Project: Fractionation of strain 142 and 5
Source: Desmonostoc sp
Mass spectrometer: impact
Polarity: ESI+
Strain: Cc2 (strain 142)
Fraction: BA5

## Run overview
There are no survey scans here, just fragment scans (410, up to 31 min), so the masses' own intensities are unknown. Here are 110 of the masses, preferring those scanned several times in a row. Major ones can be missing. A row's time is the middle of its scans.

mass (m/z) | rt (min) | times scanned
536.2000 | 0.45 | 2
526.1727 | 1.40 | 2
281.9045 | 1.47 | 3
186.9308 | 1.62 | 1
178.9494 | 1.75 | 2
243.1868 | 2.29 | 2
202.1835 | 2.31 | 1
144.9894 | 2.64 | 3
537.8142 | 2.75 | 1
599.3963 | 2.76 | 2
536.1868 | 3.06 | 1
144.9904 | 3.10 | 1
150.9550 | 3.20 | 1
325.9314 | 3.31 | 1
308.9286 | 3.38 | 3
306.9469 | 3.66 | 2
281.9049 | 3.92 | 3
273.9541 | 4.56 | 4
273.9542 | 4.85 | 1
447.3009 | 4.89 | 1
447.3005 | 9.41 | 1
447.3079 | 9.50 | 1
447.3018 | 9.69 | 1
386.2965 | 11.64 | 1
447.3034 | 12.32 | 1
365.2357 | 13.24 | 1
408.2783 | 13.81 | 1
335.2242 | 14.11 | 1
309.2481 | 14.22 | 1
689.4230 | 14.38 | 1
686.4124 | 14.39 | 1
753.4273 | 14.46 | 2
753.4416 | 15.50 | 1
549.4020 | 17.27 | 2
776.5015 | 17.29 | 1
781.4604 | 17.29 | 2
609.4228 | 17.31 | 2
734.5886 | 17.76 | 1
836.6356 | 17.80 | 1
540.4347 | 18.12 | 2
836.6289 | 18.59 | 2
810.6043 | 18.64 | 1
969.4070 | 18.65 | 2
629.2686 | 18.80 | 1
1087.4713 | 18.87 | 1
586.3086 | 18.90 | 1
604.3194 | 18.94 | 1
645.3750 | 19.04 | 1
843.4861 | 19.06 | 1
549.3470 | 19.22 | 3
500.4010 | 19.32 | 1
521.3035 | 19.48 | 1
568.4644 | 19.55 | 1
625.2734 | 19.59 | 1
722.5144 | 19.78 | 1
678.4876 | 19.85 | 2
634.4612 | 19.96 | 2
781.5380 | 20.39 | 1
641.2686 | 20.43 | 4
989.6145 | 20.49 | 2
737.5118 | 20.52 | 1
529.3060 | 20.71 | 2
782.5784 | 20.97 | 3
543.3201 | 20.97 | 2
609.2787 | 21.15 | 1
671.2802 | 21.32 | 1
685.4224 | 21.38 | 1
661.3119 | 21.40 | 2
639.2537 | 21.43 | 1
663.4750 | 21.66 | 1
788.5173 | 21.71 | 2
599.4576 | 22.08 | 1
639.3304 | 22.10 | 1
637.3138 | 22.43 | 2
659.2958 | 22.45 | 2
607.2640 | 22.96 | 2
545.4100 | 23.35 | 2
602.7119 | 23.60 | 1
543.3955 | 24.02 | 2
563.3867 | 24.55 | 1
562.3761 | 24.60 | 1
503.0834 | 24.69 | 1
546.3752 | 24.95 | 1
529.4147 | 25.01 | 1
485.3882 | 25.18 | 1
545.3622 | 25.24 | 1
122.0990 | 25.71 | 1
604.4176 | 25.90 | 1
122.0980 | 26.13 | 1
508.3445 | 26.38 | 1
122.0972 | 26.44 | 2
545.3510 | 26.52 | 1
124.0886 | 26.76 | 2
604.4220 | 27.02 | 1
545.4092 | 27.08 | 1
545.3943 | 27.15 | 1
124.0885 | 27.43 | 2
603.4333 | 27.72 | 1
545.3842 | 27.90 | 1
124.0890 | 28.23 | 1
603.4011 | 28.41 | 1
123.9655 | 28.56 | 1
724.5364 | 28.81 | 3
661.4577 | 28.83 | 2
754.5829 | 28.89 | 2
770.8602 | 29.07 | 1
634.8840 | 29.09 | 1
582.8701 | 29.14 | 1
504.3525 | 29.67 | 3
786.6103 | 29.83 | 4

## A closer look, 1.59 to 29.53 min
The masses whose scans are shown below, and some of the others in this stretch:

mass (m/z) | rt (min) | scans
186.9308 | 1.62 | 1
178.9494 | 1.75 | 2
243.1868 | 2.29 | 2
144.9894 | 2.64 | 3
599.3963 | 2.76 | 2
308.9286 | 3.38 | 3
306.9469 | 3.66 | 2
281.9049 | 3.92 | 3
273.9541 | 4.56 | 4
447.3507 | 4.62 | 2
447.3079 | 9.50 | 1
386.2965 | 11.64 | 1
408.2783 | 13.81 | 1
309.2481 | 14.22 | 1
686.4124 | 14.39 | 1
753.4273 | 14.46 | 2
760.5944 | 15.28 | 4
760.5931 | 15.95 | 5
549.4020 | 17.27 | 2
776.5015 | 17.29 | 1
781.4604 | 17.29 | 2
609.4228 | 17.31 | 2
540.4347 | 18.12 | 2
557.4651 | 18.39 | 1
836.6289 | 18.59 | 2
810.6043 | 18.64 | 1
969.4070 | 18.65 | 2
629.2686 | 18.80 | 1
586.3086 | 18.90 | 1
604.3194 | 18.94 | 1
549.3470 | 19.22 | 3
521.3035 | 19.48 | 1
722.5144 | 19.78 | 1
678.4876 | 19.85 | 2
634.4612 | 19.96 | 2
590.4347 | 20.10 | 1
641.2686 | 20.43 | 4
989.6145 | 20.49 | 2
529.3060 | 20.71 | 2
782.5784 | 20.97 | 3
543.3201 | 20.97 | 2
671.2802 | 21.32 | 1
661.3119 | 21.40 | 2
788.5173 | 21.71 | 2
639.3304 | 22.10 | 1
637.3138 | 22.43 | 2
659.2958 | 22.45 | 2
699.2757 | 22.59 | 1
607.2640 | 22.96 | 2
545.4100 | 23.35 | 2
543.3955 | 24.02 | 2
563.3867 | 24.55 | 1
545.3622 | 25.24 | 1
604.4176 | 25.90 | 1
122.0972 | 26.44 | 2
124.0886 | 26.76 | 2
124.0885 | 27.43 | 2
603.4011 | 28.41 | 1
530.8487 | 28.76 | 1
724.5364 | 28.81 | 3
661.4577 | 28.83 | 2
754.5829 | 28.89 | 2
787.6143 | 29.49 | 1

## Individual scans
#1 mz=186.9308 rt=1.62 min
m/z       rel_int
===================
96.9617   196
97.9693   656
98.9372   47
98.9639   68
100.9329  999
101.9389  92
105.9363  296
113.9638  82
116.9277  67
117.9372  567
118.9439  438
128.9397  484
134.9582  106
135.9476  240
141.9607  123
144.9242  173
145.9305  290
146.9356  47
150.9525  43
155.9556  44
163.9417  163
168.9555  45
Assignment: Reads as inorganic or metal-containing ion.

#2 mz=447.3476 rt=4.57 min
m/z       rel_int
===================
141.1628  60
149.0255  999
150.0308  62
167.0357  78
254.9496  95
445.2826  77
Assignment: Likely formula C28H46O4 ([M+H]+, ion C28H47O4+).
Peak formulas, by exact mass: 149.0255: C8H5O3+ | 167.0357: C8H7O4+

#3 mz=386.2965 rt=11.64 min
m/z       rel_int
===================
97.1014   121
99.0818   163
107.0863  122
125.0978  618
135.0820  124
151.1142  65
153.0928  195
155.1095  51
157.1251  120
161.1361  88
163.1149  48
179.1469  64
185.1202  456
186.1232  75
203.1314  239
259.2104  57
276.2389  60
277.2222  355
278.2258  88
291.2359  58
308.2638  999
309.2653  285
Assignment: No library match. Tentative formulas, best first: C21H40NO5+, score 0.09. Fragments with one fitting formula: 157.1251 C9H17O2+, 155.1095 C9H15O2+, 97.1014 C7H13+.

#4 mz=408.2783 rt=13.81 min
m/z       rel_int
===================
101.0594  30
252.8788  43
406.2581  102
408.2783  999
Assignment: Best ion formula, uncertain: C23H38NO5+.

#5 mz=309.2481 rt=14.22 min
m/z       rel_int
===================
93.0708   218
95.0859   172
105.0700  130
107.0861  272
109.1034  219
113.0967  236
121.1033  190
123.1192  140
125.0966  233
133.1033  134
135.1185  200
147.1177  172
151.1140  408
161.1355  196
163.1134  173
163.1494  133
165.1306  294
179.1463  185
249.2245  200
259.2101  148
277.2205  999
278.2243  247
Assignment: Ion formula C19H33O3+; adduct and structure open.
Peak formulas, by exact mass: 93.0708: C7H9+ | 95.0859: C7H11+ | 105.0700: C8H9+ | 107.0861: C8H11+ | 109.1034: C8H13+ | 113.0967: C7H13O+ (C12H20O2 lost) | 121.1033: C9H13+ (C10H20O3 lost) | 123.1192: C9H15+ (C10H18O3 lost) | 125.0966: C8H13O+ (C11H20O2 lost) | 133.1033: C10H13+ (C9H20O3 lost) | 135.1185: C10H15+ (C9H18O3 lost) | 147.1177: C11H15+ (C8H18O3 lost) | 151.1140: C10H15O+ (C9H18O2 lost) | 161.1355: C12H17+ (C7H16O3 lost) | 163.1134: C11H15O+ (C8H18O2 lost) | 163.1494: C12H19+ (C7H14O3 lost) | 179.1463: C12H19O+ (C7H14O2 lost) | 249.2245: C17H29O+ (C2H4O2 lost) | 259.2101: C18H27O+ | 277.2205: C18H29O2+ (CH4O lost)

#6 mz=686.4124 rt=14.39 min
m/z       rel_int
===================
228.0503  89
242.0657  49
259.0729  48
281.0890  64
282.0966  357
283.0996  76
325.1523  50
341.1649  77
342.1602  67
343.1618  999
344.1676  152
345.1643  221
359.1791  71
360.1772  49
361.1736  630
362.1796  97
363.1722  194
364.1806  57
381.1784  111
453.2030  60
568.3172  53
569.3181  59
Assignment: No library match. Tentative formulas, best first: C42H56NO7+, score 0.08.

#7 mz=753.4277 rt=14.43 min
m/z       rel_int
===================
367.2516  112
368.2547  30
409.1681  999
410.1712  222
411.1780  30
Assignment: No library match. Tentative formulas, best first: C43H61O11+, score 0.13.

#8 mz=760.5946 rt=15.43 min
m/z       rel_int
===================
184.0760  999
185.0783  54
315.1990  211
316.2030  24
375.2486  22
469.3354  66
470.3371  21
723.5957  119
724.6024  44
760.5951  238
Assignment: Fragments are those of a phosphatidylcholine. Mass fits PC 34:1, C42H82NO8P, as [M+H]+.
Peak formulas, by exact mass: 469.3354: C23H50O7P+ | 760.5951: C42H83NO8P+ (precursor)

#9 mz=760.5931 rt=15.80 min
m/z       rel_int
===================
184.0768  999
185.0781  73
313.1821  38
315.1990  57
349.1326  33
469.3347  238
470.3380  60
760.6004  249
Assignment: Fragments are those of a phosphatidylcholine. Mass fits PC 34:1, C42H82NO8P, as [M+H]+. Only the total of carbons and double bonds is known.
Peak formulas, by exact mass: 469.3347: C23H50O7P+ | 760.6004: C42H83NO8P+ (precursor)

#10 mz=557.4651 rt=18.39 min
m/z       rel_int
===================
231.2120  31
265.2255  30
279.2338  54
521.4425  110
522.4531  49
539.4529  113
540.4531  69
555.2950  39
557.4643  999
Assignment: Best ion formula, uncertain: C36H61O4+. This scan alone may not settle the call.
Peak formulas, by exact mass: 231.2120: C17H27+ | 279.2338: C18H31O2+ | 521.4425: C36H57O2+ (2 H2O lost) | 539.4529: C36H59O3+ (H2O lost) | 557.4643: C36H61O4+ (precursor)

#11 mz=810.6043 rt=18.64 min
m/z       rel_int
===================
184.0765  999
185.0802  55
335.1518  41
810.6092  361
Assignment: Likely formula C46H84NO8P ([M+H]+, ion C46H85NO8P+). Class: Glycerophospholipids.

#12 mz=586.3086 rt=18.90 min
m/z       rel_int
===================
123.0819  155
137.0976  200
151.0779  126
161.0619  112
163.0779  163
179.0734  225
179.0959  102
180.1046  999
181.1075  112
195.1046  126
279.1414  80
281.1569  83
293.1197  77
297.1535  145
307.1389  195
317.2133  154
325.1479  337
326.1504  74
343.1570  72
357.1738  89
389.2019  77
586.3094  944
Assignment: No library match. Tentative formulas, best first: C32H44NO9+, score 0.09.

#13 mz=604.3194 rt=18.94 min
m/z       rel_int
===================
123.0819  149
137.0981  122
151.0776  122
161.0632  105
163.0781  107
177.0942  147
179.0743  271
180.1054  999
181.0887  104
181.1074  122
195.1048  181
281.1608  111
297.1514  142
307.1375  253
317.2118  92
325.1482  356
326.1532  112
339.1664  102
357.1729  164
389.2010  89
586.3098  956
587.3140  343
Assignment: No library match. Tentative formulas, best first: C29H50NO10S+, score 0.48; C32H46NO10+, score 0.43. Precursor loses H2O to 586.3098.

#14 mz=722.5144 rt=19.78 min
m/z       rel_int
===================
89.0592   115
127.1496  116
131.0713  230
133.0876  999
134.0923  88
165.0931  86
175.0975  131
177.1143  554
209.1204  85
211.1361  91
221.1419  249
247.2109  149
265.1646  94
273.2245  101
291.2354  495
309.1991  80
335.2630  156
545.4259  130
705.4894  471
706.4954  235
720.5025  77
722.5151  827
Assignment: Tentatively CCCCCCCCCc1ccc(OCCOCCOCCOCCOCCOCCOCCOCCOCCOCCOCCO)cc1 or a related isomer (C37H68O12, [M+NH4]+). Class: Phenol ethers.
Possible structures for C37H68O12 [M+NH4]+ (probability): CCCCCCCCCc1ccc(OCCOCCOCCOCCOCCOCCOCCOCCOCCOCCOCCO)cc1 0.39 | CCCCCCC(C)(C)c1ccc(OCCOCCOCCOCCOCCOCCOCCOCCOCCOCCOCCO)cc1 0.05 | CCC(C)CCC(CC)c1ccc(OCCOCCOCCOCCOCCOCCOCCOCCOCCOCCOCCO)cc1 0.05 | CCCCCC(C)(CC)c1ccc(OCCOCCOCCOCCOCCOCCOCCOCCOCCOCCOCCO)cc1 0.04 | not listed 0.47
Peak formulas, by exact mass: 89.0592: C4H9O2+ | 127.1496: C9H19+ | 131.0713: C6H11O3+ | 133.0876: C6H13O3+ | 165.0931: C10H13O2+ | 175.0975: C8H15O4+ | 177.1143: C8H17O4+ | 209.1204: C12H17O3+ | 211.1361: C12H19O3+ | 221.1419: C10H21O5+ | 265.1646: C12H25O6+ | 273.2245: C19H29O+ | 291.2354: C19H31O2+ | 335.2630: C21H35O3+ | 545.4259: C34H57O5+ | 705.4894: C37H69O12+ (NH3 lost) | 722.5151: C37H72NO12+ (precursor)

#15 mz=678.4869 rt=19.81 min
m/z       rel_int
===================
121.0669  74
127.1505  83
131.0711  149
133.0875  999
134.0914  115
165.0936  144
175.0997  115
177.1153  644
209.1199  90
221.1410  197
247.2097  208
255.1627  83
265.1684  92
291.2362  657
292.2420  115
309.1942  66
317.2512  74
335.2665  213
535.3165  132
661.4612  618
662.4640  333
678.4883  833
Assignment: Best ion formula, uncertain: C35H68NO11+. This scan alone may not settle the call.
Peak formulas, by exact mass: 121.0669: C8H9O+ | 127.1505: C9H19+ | 131.0711: C6H11O3+ | 133.0875: C6H13O3+ | 165.0936: C10H13O2+ | 175.0997: C8H15O4+ | 177.1153: C8H17O4+ | 209.1199: C12H17O3+ | 221.1410: C10H21O5+ | 247.2097: C17H27O+ | 255.1627: C14H23O4+ | 265.1684: C12H25O6+ | 291.2362: C19H31O2+ | 309.1942: C14H29O7+ | 317.2512: C21H33O2+ | 535.3165: C26H47O11+ (C9H21N lost) | 661.4612: C35H65O11+ (NH3 lost) | 678.4883: C35H68NO11+ (precursor)

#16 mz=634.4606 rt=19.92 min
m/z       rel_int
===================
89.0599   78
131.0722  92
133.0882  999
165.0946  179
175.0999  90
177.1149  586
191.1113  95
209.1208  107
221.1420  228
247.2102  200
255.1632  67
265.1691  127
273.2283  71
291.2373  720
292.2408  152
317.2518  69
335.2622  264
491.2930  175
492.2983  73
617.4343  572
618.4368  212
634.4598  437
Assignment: Tentatively Nonoxynol-9, CCCCCCCCCc1ccc(OCCOCCOCCOCCOCCOCCOCCOCCOCCO)cc1 (C33H60O10, [M+NH4]+).
Possible structures for C33H60O10 [M+NH4]+ (probability): Nonoxynol-9, CCCCCCCCCc1ccc(OCCOCCOCCOCCOCCOCCOCCOCCOCCO)cc1 0.64 | CCC(C)CC(C)(CC)c1ccc(OCCOCCOCCOCCOCCOCCOCCOCCOCCO)cc1 0.05 | CCC(C)CCC(CC)c1ccc(OCCOCCOCCOCCOCCOCCOCCOCCOCCO)cc1 0.05 | CCCCCCC(C)(C)c1ccc(OCCOCCOCCOCCOCCOCCOCCOCCOCCO)cc1 0.03 | not listed 0.23
Peak formulas, by exact mass: 89.0599: C4H9O2+ | 131.0722: C6H11O3+ | 133.0882: C6H13O3+ | 177.1149: C8H17O4+ | 209.1208: C12H17O3+ | 221.1420: C10H21O5+ | 247.2102: C17H27O+ | 255.1632: C14H23O4+ | 291.2373: C19H31O2+ | 317.2518: C21H33O2+ | 335.2622: C21H35O3+ | 491.2930: C24H43O10+ (C9H21N lost) | 617.4343: C33H61O10+ (NH3 lost) | 634.4598: C33H64NO10+ (precursor)

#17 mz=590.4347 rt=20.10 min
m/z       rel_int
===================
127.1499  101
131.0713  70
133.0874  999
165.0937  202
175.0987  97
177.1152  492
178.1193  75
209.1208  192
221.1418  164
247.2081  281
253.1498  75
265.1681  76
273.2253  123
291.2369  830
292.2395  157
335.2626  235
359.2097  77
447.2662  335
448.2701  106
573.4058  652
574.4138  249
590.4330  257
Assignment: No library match. Tentative formulas, best first: C31H60NO9+, score 0.14. Precursor loses NH3 to 573.4058. Fragments with one fitting formula: 127.1499 C9H19+.

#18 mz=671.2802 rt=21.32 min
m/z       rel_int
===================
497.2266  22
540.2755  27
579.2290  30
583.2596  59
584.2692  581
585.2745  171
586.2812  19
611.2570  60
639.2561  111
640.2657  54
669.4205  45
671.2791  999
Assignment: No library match. Formula: undetermined. Precursor loses CH4O to 639.2561, C2H4O2 to 611.2570.

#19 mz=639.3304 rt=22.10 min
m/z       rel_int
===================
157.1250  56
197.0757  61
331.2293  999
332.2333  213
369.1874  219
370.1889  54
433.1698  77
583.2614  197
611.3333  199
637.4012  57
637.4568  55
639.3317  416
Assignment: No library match. Formula: undetermined. Precursor loses CO to 611.3333. Fragments with one fitting formula: 157.1250 C9H17O2+.

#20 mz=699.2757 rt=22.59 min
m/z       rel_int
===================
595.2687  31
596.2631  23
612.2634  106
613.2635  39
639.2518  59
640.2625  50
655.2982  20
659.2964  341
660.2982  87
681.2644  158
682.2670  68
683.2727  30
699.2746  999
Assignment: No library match. Tentative formulas, best first: C37H44KN2O9+, score 0.09. Precursor loses H2O to 681.2644, C2H4O2 to 639.2518.

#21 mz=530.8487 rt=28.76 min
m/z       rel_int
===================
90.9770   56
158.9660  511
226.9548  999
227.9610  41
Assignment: Reads as inorganic or metal-containing ion.

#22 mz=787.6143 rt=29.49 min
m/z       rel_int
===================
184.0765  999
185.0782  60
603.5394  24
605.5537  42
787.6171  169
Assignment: Ion formula C44H85NO8P+; adduct and structure open. Class: Glycerophospholipids. What was isolated is the M+1 isotope of that ion.

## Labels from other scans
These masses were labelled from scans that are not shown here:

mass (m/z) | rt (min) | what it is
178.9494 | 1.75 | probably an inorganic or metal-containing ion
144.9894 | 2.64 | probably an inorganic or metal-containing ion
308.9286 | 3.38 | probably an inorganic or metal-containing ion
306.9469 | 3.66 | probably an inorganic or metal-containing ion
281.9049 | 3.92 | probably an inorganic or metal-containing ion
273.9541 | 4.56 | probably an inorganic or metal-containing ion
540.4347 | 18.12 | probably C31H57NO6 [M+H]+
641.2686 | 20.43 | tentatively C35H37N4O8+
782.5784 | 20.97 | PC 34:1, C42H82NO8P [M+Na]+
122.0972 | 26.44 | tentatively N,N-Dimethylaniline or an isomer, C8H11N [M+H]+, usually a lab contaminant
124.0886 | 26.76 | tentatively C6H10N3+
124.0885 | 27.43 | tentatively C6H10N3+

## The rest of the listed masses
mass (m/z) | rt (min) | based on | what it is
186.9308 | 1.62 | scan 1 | probably an inorganic or metal-containing ion
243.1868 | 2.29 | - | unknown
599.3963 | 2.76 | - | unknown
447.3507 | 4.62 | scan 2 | probably C28H46O4 [M+H]+
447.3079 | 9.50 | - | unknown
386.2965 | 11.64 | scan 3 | unknown
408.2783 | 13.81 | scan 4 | tentatively C23H38NO5+
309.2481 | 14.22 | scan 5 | C19H33O3+
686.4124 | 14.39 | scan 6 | unknown
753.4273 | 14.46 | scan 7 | unknown
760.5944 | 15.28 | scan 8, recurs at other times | PC 34:1, C42H82NO8P [M+H]+ (perhaps background, or a peak's tail)
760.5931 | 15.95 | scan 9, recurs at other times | PC 34:1, C42H82NO8P [M+H]+ (perhaps background, or a peak's tail)
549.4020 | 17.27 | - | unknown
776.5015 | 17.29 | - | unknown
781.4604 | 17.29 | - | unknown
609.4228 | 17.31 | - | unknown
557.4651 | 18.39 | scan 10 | tentatively C36H61O4+
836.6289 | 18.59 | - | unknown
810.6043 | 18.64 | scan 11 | probably C46H84NO8P [M+H]+
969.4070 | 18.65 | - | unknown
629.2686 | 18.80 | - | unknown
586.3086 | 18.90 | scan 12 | unknown
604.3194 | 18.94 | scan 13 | unknown
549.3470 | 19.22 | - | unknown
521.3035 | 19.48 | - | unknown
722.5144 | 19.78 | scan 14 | tentatively CCCCCCCCCc1ccc(OCCOCCOCCOCCOCCOCCOCCOCCOCCOCCOCCO)cc1 or an isomer, C37H68O12 [M+NH4]+, usually a lab contaminant
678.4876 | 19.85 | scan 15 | tentatively C35H68NO11+
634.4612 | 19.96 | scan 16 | tentatively Nonoxynol-9, C33H60O10 [M+NH4]+, usually a lab contaminant
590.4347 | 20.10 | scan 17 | unknown
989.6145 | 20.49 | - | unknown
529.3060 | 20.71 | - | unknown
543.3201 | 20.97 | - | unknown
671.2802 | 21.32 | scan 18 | unknown
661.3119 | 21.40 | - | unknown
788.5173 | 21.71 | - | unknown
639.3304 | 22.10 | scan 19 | unknown
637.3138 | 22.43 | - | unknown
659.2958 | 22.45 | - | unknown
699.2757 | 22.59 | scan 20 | unknown
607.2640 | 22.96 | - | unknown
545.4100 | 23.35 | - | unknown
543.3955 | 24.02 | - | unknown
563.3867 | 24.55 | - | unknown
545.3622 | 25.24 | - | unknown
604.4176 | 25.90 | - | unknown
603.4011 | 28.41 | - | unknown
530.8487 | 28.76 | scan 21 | probably an inorganic or metal-containing ion
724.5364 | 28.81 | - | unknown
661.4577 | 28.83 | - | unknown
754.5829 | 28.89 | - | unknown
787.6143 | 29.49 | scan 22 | perhaps an isotope peak of C44H85NO8P+